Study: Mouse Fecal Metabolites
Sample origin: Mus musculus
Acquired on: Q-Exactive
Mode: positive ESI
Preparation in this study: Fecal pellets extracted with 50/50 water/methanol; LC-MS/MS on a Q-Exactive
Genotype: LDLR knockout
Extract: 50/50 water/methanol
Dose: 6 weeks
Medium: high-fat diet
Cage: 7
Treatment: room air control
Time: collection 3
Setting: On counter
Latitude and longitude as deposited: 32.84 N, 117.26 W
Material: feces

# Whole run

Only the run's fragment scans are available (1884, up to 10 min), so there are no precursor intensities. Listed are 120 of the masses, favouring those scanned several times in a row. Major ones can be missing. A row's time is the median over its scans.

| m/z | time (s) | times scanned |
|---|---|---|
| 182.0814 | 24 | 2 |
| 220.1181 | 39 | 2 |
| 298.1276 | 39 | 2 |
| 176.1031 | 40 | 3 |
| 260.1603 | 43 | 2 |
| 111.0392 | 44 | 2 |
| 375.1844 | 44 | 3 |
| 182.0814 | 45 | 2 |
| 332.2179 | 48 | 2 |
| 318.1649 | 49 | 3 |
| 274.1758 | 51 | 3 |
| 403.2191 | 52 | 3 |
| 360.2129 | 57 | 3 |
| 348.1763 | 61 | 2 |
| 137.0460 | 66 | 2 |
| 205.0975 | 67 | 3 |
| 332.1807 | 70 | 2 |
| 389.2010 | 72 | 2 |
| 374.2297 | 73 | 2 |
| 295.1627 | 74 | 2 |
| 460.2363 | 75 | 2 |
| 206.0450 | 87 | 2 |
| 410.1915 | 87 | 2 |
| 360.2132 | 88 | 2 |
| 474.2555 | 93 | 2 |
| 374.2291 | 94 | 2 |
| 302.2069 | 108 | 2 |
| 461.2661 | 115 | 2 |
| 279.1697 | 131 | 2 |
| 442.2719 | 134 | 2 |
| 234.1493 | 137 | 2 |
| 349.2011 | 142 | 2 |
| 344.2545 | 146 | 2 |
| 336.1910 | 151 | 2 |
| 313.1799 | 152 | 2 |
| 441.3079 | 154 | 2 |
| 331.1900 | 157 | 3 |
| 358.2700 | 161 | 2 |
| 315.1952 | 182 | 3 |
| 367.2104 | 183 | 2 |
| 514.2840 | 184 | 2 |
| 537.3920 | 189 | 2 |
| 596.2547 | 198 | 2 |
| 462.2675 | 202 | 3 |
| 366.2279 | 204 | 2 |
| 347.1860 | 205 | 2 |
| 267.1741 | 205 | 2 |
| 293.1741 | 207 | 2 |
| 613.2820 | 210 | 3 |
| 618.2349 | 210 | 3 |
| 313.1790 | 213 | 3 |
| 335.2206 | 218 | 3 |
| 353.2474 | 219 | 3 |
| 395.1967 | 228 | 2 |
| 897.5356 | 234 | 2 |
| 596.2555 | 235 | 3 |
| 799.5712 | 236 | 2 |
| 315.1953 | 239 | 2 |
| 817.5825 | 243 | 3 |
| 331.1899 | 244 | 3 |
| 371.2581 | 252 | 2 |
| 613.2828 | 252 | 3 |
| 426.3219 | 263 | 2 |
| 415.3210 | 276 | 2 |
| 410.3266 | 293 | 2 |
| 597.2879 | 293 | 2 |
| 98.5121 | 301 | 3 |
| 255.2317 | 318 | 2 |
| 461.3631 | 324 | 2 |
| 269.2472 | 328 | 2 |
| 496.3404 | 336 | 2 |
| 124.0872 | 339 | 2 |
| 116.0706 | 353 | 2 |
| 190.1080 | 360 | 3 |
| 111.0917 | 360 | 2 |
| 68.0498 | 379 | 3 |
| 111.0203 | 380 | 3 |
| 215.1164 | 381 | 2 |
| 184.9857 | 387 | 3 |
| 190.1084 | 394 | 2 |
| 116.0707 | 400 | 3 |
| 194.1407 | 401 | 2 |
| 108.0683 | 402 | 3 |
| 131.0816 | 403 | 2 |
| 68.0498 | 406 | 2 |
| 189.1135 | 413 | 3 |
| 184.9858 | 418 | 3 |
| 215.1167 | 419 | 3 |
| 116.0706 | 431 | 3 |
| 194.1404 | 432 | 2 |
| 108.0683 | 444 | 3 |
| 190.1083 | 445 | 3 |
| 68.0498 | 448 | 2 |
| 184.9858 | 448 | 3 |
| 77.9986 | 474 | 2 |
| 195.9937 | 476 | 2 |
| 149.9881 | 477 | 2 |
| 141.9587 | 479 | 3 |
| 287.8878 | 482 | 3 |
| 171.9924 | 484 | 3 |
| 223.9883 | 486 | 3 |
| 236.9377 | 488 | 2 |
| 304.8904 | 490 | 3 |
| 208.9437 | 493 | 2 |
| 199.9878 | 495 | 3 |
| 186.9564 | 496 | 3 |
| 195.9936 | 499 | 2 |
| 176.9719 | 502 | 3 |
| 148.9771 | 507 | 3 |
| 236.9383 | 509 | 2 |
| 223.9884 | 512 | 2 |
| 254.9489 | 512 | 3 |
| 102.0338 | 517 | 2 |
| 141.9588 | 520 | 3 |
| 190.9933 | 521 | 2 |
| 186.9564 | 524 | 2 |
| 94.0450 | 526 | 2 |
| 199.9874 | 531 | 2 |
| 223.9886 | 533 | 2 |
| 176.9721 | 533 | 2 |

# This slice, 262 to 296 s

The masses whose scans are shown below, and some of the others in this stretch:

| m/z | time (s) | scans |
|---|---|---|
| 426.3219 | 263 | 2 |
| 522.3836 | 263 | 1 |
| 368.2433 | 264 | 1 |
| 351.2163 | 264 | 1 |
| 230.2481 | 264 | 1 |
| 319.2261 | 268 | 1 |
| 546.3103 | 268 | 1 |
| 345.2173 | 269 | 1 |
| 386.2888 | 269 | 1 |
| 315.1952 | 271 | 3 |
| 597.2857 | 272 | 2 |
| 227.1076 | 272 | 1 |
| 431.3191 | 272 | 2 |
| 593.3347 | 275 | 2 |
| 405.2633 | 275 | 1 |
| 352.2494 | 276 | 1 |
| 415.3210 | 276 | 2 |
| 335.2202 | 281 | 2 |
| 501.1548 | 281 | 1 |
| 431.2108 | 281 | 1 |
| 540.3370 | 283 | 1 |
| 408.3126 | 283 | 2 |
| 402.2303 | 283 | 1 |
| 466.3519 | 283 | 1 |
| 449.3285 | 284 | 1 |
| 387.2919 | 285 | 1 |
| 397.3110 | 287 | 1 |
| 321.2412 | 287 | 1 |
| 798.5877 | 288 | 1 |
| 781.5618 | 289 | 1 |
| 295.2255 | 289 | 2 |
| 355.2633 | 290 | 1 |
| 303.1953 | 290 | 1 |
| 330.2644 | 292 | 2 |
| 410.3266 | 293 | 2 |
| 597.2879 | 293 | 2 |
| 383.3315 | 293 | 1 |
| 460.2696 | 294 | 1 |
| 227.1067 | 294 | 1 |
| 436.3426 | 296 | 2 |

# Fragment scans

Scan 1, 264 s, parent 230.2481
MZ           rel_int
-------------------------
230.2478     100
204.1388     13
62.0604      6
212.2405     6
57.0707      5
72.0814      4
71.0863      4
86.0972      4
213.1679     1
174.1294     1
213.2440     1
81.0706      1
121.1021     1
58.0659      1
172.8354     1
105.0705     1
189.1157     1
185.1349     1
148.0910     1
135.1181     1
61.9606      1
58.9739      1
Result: Best ion formula, uncertain: C14H32NO+.
Assigned peaks: 57.0707 C4H9+; 58.0659 C3H8N+; 62.0604 C2H8NO+; 71.0863 C5H11+; 72.0814 C4H10N+; 81.0706 C6H9+; 86.0972 C5H12N+; 230.2478 precursor

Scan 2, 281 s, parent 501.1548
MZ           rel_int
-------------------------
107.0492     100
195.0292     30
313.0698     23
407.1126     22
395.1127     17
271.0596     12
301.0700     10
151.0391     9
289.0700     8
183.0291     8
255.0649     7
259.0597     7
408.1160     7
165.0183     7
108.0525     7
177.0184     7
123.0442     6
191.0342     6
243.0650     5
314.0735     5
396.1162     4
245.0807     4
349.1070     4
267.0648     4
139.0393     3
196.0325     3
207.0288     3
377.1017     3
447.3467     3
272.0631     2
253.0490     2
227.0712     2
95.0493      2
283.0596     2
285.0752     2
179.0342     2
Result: C29H25O8+; most likely C29H24O8 as [M+H]+. No structure assigned.
Possible structures for C29H24O8 [M+H]+ (probability): 13% gericudranin D, O=C1c2c(O)c(Cc3ccc(O)cc3)c(O)c(Cc3ccc(O)cc3)c2OC(c2ccc(O)cc2)C1O; 87% other
Assigned peaks: 107.0492 C7H7O+; 123.0442 C7H7O2+; 151.0391 C8H7O3+; 165.0183 C8H5O4+; 177.0184 C9H5O4+; 183.0291 C8H7O5+; 191.0342 C10H7O4+; 195.0292 C9H7O5+; 243.0650 C14H11O4+; 245.0807 C14H13O4+; 255.0649 C15H11O4+; 259.0597 C14H11O5+; 271.0596 C15H11O5+; 289.0700 C15H13O6+; 301.0700 C16H13O6+; 313.0698 C17H13O6+; 395.1127 C22H19O7+; 407.1126 C23H19O7+ loss of C6H6O

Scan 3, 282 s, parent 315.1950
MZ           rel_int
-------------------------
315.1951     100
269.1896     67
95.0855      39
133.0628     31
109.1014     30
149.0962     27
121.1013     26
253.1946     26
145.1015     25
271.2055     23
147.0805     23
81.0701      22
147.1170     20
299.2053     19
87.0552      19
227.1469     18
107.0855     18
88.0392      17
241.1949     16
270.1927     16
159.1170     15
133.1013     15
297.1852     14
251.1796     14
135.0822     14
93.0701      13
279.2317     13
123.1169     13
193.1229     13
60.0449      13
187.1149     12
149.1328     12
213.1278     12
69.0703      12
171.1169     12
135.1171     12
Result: Composition C20H27O3+; not identified further.
Assigned peaks: 69.0703 C5H9+; 81.0701 C6H9+; 93.0701 C7H9+; 95.0855 C7H11+; 107.0855 C8H11+; 109.1014 C8H13+; 121.1013 C9H13+; 123.1169 C9H15+; 133.1013 C10H13+; 135.1171 C10H15+; 145.1015 C11H13+; 147.0805 C10H11O+; 147.1170 C11H15+; 149.0962 C10H13O+; 149.1328 C11H17+; 159.1170 C12H15+; 171.1169 C13H15+; 193.1229 C12H17O2+; 213.1278 C15H17O+; 241.1949 C18H25+ loss of C2H2O3; 251.1796 C19H23+ loss of CH2O2 + H2O; 253.1946 C19H25+ loss of CH2O3; 269.1896 C19H25O+ loss of CH2O2; 271.2055 C19H27O+ loss of CO2; 297.1852 C20H25O2+ loss of H2O; 315.1951 precursor

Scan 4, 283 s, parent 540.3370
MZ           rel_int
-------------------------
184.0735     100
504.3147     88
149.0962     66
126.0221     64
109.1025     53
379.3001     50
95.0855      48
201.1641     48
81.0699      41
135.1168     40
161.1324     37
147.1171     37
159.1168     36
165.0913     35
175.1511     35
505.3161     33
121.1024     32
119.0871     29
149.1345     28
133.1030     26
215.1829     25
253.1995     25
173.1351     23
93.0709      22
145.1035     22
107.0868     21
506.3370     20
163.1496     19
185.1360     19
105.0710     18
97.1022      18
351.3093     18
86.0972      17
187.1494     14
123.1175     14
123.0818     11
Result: Formula C29H49NO6S ([M+H]+), rings plus double bonds: 6. No structure assigned.
Assigned peaks: 81.0699 C6H9+; 86.0972 C5H12N+; 93.0709 C7H9+; 95.0855 C7H11+; 97.1022 C7H13+; 123.1175 C9H15+; 126.0221 C2H8NO3S+; 135.1168 C10H15+; 147.1171 C11H15+; 149.0962 C10H13O+; 159.1168 C12H15+; 161.1324 C12H17+; 165.0913 C10H13O2+; 173.1351 C10H21S+; 175.1511 C10H23S+; 185.1360 C11H21S+; 187.1494 C14H19+; 201.1641 C15H21+; 215.1829 C13H27S+; 253.1995 C16H29S+; 351.3093 C23H43S+; 379.3001 C27H39O+; 504.3147 C29H46NO4S+ loss of 2 H2O

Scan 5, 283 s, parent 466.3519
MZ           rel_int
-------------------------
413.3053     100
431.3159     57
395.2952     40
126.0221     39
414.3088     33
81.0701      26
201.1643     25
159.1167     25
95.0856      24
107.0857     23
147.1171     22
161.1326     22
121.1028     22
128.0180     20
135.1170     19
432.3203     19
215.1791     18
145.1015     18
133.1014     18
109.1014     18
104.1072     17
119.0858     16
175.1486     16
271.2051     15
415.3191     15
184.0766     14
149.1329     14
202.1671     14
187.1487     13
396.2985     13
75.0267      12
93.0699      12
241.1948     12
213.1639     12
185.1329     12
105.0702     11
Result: Best ion formula, uncertain: C27H48NO5+.
Assigned peaks: 81.0701 C6H9+; 93.0699 C7H9+; 95.0856 C7H11+; 105.0702 C8H9+; 107.0857 C8H11+; 109.1014 C8H13+; 119.0858 C9H11+; 133.1014 C10H13+; 135.1170 C10H15+; 145.1015 C11H13+; 147.1171 C11H15+; 149.1329 C11H17+; 159.1167 C12H15+; 161.1326 C12H17+; 175.1486 C13H19+; 184.0766 C12H10NO+; 185.1329 C14H17+; 187.1487 C14H19+; 201.1643 C15H21+; 213.1639 C16H21+; 215.1791 C16H23+; 241.1948 C18H25+; 395.2952 C27H39O2+; 413.3053 C27H41O3+ loss of 2 H2O + NH3; 431.3159 C27H43O4+ loss of H2O + NH3

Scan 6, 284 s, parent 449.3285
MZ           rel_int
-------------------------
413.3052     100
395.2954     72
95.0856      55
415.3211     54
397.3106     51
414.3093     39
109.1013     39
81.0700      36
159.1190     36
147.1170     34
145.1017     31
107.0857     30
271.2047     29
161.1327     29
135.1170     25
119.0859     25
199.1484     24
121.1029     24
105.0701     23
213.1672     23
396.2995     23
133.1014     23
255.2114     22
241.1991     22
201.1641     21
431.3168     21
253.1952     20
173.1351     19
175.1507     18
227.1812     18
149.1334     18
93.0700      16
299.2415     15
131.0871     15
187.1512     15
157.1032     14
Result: Composition C27H45O5+; not identified further.
Assigned peaks: 81.0700 C6H9+; 93.0700 C7H9+; 95.0856 C7H11+; 105.0701 C8H9+; 107.0857 C8H11+; 109.1013 C8H13+; 119.0859 C9H11+; 133.1014 C10H13+; 135.1170 C10H15+; 145.1017 C11H13+; 147.1170 C11H15+; 149.1334 C11H17+; 161.1327 C12H17+; 199.1484 C15H19+; 201.1641 C15H21+; 255.2114 C19H27+; 271.2047 C19H27O+; 395.2954 C27H39O2+ loss of 3 H2O; 413.3052 C27H41O3+ loss of 2 H2O; 431.3168 C27H43O4+ loss of H2O

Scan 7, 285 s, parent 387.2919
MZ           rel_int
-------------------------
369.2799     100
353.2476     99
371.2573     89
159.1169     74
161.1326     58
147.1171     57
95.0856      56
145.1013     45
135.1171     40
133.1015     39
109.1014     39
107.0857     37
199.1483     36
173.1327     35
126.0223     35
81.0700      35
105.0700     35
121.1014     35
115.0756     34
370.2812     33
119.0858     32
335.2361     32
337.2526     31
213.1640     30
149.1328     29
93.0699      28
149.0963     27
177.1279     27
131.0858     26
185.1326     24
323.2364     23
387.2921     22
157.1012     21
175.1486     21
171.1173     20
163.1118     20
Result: Composition C25H39O3+; not identified further.
Assigned peaks: 81.0700 C6H9+; 93.0699 C7H9+; 95.0856 C7H11+; 105.0700 C8H9+; 107.0857 C8H11+; 109.1014 C8H13+; 115.0756 C6H11O2+; 119.0858 C9H11+; 121.1014 C9H13+; 131.0858 C10H11+; 133.1015 C10H13+; 135.1171 C10H15+; 145.1013 C11H13+; 147.1171 C11H15+; 149.0963 C10H13O+; 149.1328 C11H17+; 157.1012 C12H13+; 159.1169 C12H15+; 161.1326 C12H17+; 163.1118 C11H15O+; 171.1173 C13H15+; 173.1327 C13H17+; 175.1486 C13H19+; 177.1279 C12H17O+; 185.1326 C14H17+; 199.1483 C15H19+; 213.1640 C16H21+; 323.2364 C23H31O+; 335.2361 C24H31O+; 337.2526 C24H33O+; 353.2476 C24H33O2+; 369.2799 C25H37O2+ loss of H2O; 371.2573 C24H35O3+ loss of CH4; 387.2921 precursor

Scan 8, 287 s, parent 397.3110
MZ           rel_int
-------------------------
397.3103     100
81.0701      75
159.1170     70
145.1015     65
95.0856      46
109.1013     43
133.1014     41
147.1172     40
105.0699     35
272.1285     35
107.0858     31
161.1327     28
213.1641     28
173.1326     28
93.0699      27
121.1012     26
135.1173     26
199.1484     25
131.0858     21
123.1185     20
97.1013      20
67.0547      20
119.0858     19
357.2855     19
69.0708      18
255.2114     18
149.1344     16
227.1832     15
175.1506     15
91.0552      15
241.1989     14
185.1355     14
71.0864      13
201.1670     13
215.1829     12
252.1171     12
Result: Composition C27H41O2+; not identified further.
Assigned peaks: 67.0547 C5H7+; 69.0708 C5H9+; 71.0864 C5H11+; 81.0701 C6H9+; 91.0552 C7H7+; 93.0699 C7H9+; 95.0856 C7H11+; 97.1013 C7H13+; 105.0699 C8H9+; 107.0858 C8H11+; 109.1013 C8H13+; 119.0858 C9H11+; 121.1012 C9H13+; 131.0858 C10H11+; 133.1014 C10H13+; 135.1173 C10H15+; 145.1015 C11H13+; 147.1172 C11H15+; 159.1170 C12H15+; 161.1327 C12H17+; 173.1326 C13H17+; 199.1484 C15H19+; 213.1641 C16H21+; 255.2114 C19H27+; 397.3103 precursor

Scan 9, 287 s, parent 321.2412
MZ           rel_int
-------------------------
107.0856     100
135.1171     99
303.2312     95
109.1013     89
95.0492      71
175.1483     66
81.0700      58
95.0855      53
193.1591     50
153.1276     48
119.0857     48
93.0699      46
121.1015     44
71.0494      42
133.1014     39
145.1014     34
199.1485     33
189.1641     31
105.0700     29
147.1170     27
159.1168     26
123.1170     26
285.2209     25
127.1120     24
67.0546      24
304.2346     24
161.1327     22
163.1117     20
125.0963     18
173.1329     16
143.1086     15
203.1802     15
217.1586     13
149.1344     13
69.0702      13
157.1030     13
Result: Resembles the [M+H-H2O]+ spectrum of a known compound (CC(C=O)=CCCC(C)C1CCC(C)C12CC=C(C)C(O)C2, m/z 287.2369); the precursor differs by +H2O2. Ion formula C20H33O3+. The formula is firmer than the structure.
Assigned peaks: 67.0546 C5H7+; 69.0702 C5H9+; 71.0494 C4H7O+; 81.0700 C6H9+; 93.0699 C7H9+; 95.0855 C7H11+; 105.0700 C8H9+; 107.0856 C8H11+; 109.1013 C8H13+; 119.0857 C9H11+; 121.1015 C9H13+; 123.1170 C9H15+; 133.1014 C10H13+; 135.1171 C10H15+; 145.1014 C11H13+; 147.1170 C11H15+; 159.1168 C12H15+; 161.1327 C12H17+; 173.1329 C13H17+; 175.1483 C13H19+; 189.1641 C14H21+; 203.1802 C15H23+; 303.2312 C20H31O2+ loss of H2O

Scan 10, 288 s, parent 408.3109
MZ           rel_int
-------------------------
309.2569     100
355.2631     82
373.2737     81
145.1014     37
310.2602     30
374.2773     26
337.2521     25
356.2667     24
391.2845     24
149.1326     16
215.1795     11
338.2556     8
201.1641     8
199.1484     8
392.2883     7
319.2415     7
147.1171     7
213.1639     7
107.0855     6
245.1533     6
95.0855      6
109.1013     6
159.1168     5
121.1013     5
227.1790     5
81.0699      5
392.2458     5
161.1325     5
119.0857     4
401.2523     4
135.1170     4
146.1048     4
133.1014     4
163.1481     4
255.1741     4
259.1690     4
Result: C24H38O4, [M+NH4]+: 12-Ketolithocholic acid or an isomer (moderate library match). CC(CCC(=O)O)C1CCC2C3CCC4CC(O)CCC4(C)C3CC(=O)C12C.
Assigned peaks: 81.0699 C6H9+; 95.0855 C7H11+; 107.0855 C8H11+; 109.1013 C8H13+; 119.0857 C9H11+; 121.1013 C9H13+; 133.1014 C10H13+; 135.1170 C10H15+; 145.1014 C11H13+; 147.1171 C11H15+; 149.1326 C11H17+; 159.1168 C12H15+; 161.1325 C12H17+; 163.1481 C12H19+; 199.1484 C15H19+; 201.1641 C15H21+; 213.1639 C16H21+; 215.1795 C16H23+; 309.2569 C23H33+; 337.2521 C24H33O+; 355.2631 C24H35O2+ loss of 2 H2O + NH3; 373.2737 C24H37O3+ loss of H2O + NH3; 391.2845 C24H39O4+ loss of NH3

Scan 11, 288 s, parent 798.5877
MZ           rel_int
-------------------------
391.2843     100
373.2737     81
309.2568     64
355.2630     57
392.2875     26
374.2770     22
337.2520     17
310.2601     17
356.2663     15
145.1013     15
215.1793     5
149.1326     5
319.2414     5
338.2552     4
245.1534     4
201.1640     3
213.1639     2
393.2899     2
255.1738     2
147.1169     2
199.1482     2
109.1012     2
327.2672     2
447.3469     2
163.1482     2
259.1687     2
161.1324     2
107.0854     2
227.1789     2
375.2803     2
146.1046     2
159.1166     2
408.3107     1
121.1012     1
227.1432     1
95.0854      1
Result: Composition C48H80NO8+; not identified further. This ion alone may not settle the call.
Assigned peaks: 145.1013 C11H13+; 149.1326 C11H17+; 215.1793 C16H23+; 309.2568 C23H33+; 319.2414 C24H31+; 337.2520 C24H33O+; 355.2630 C24H35O2+; 373.2737 C24H37O3+; 391.2843 C24H39O4+

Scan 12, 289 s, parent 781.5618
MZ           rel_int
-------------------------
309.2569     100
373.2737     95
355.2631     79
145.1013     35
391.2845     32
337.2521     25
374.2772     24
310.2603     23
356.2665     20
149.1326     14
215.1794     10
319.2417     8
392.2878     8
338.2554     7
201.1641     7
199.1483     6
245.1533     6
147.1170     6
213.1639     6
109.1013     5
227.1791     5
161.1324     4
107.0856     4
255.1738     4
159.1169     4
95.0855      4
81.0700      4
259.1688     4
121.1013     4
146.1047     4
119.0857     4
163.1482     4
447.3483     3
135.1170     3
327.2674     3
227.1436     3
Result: Composition C48H77O8+; not identified further. Class: Steroids and steroid derivatives.
Assigned peaks: 107.0856 C8H11+; 109.1013 C8H13+; 145.1013 C11H13+; 147.1170 C11H15+; 149.1326 C11H17+; 159.1169 C12H15+; 161.1324 C12H17+; 199.1483 C15H19+; 201.1641 C15H21+; 213.1639 C16H21+; 215.1794 C16H23+; 227.1791 C17H23+; 245.1533 C16H21O2+; 255.1738 C18H23O+; 309.2569 C23H33+; 319.2417 C24H31+; 337.2521 C24H33O+; 355.2631 C24H35O2+; 373.2737 C24H37O3+; 391.2845 C24H39O4+

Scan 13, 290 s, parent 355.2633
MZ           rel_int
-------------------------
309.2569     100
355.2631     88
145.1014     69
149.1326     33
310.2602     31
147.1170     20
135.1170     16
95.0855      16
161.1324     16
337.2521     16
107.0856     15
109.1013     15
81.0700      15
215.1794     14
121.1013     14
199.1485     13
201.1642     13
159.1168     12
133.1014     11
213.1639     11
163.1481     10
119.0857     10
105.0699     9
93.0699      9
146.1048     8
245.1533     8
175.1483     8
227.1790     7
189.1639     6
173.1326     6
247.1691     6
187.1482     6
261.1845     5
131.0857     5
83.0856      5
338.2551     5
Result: Composition C24H35O2+; not identified further. May be an in-source fragment.
Assigned peaks: 81.0700 C6H9+; 83.0856 C6H11+; 93.0699 C7H9+; 95.0855 C7H11+; 105.0699 C8H9+; 107.0856 C8H11+; 109.1013 C8H13+; 119.0857 C9H11+; 121.1013 C9H13+; 131.0857 C10H11+; 133.1014 C10H13+; 135.1170 C10H15+; 145.1014 C11H13+; 147.1170 C11H15+; 149.1326 C11H17+; 159.1168 C12H15+; 161.1324 C12H17+; 163.1481 C12H19+; 173.1326 C13H17+; 175.1483 C13H19+; 187.1482 C14H19+; 189.1639 C14H21+; 199.1485 C15H19+; 201.1642 C15H21+; 213.1639 C16H21+; 215.1794 C16H23+; 227.1790 C17H23+; 245.1533 C16H21O2+; 247.1691 C16H23O2+; 261.1845 C17H25O2+ loss of C7H10; 309.2569 C23H33+ loss of CH2O2; 337.2521 C24H33O+ loss of H2O; 355.2631 precursor

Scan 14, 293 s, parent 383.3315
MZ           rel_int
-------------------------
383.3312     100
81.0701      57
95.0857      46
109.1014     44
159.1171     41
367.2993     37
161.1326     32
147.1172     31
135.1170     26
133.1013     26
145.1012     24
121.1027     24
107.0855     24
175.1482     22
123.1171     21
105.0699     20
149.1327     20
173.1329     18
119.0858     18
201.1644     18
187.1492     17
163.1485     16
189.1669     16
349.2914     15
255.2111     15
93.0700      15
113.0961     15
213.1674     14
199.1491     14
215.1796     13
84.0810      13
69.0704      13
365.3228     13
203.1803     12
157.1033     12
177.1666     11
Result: [M+H-H2O]+ of 24-oxocholesterol (LMST01010133) (C27H44O2); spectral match. CC(C)C(=O)CCC(C)C1CCC2C3CC=C4CC(O)CCC4(C)C3CCC12C.
Assigned peaks: 69.0704 C5H9+; 81.0701 C6H9+; 93.0700 C7H9+; 95.0857 C7H11+; 105.0699 C8H9+; 107.0855 C8H11+; 109.1014 C8H13+; 119.0858 C9H11+; 123.1171 C9H15+; 133.1013 C10H13+; 135.1170 C10H15+; 145.1012 C11H13+; 147.1172 C11H15+; 149.1327 C11H17+; 159.1171 C12H15+; 161.1326 C12H17+; 163.1485 C12H19+; 173.1329 C13H17+; 175.1482 C13H19+; 187.1492 C14H19+; 199.1491 C15H19+; 201.1644 C15H21+; 203.1803 C15H23+; 215.1796 C16H23+; 255.2111 C19H27+; 365.3228 C27H41+ loss of H2O; 383.3312 precursor

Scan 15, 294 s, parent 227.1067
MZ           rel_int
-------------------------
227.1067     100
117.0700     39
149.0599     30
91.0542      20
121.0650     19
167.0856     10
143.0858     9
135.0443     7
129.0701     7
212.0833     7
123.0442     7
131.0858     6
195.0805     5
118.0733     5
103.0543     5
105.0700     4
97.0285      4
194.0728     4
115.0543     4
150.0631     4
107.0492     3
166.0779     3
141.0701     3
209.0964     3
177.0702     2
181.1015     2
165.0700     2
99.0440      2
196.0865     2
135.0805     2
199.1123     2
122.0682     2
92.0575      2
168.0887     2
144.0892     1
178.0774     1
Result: Tentatively Pinosylvin methyl ether, COc1cc(O)cc(C=Cc2ccccc2)c1 (C15H14O2, [M+H]+).
Possible structures for C15H14O2 [M+H]+ (probability): 65% Pinosylvin methyl ether, COc1cc(O)cc(C=Cc2ccccc2)c1; 4% C=C1C(OC)=CC(=O)C1C=Cc1ccccc1; 3% 5-methoxy-2-[(E)-2-phenylethenyl]phenol, COc1ccc(C=Cc2ccccc2)c(O)c1; 28% other
Assigned peaks: 91.0542 C7H7+; 97.0285 C5H5O2+; 99.0440 C5H7O2+; 103.0543 C8H7+; 105.0700 C8H9+; 107.0492 C7H7O+; 115.0543 C9H7+; 117.0700 C9H9+; 121.0650 C8H9O+; 123.0442 C7H7O2+; 129.0701 C10H9+ loss of C5H6O2; 131.0858 C10H11+ loss of C5H4O2; 135.0443 C8H7O2+ loss of C7H8; 135.0805 C9H11O+ loss of C6H4O; 141.0701 C11H9+ loss of C4H6O2; 143.0858 C11H11+ loss of C4H4O2; 149.0599 C9H9O2+ loss of C6H6; 165.0700 C13H9+ loss of C2H6O2; 167.0856 C13H11+ loss of C2H4O2; 177.0702 C14H9+; 181.1015 C14H13+ loss of CH2O2; 194.0728 C14H10O+•; 195.0805 C14H11O+ loss of CH4O; 199.1123 C14H15O+ loss of CO; 209.0964 C15H13O+ loss of H2O; 212.0833 C14H12O2+•; 227.1067 precursor

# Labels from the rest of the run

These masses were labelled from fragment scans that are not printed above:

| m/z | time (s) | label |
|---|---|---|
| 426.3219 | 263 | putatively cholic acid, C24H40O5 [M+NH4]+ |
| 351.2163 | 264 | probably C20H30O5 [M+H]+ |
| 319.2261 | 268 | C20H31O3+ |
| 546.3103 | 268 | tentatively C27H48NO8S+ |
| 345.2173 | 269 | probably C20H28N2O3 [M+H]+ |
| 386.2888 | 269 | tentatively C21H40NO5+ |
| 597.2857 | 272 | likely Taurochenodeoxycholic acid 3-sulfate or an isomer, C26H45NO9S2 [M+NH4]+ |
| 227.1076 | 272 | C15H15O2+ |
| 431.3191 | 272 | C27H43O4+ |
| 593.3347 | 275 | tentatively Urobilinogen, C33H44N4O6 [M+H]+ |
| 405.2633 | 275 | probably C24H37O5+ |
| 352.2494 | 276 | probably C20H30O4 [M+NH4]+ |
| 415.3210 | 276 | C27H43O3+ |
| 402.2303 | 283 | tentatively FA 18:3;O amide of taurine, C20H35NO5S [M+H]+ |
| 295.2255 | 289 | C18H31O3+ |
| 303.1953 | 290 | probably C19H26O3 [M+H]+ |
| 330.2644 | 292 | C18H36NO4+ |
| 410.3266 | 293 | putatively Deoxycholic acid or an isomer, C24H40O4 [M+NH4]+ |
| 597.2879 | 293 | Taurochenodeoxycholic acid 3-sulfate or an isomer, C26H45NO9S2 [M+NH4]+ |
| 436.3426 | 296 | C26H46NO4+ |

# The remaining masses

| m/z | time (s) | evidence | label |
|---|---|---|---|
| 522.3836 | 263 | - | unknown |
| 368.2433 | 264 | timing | probably [M+NH4]+ of the molecule that gives 351.2163 (C20H30O5) |
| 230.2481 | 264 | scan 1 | tentatively C14H32NO+ |
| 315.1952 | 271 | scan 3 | C20H27O3+ |
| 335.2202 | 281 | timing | probably [M+H]+ of the molecule that gives 352.2494 (C20H30O4) |
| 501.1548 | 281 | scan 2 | probably C29H24O8 [M+H]+ |
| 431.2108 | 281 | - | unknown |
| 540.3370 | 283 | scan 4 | probably C29H49NO6S [M+H]+ |
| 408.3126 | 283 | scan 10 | tentatively 12-Ketolithocholic acid or an isomer, C24H38O4 [M+NH4]+ |
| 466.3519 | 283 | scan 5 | tentatively C27H48NO5+ |
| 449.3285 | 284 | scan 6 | C27H45O5+ |
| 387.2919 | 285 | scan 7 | C25H39O3+ |
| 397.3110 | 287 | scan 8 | C27H41O2+ |
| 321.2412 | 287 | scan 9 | C20H33O3+ |
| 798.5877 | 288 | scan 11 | probably C48H80NO8+ |
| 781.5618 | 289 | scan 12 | C48H77O8+ |
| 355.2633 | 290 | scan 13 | C24H35O2+ |
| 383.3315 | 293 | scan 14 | putatively 24-oxocholesterol (LMST01010133), C27H44O2 [M+H-H2O]+ |
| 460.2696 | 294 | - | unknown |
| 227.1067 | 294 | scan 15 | tentatively Pinosylvin methyl ether, C15H14O2 [M+H]+ |

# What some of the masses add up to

- At 264 s, 2 masses probably come from one molecule, C20H30O5: 351.2163 [M+H]+ and 368.2433 [M+NH4]+.
- At 276 s, 2 masses probably come from one molecule, C20H30O4: 352.2494 [M+NH4]+ and 335.2202 [M+H]+.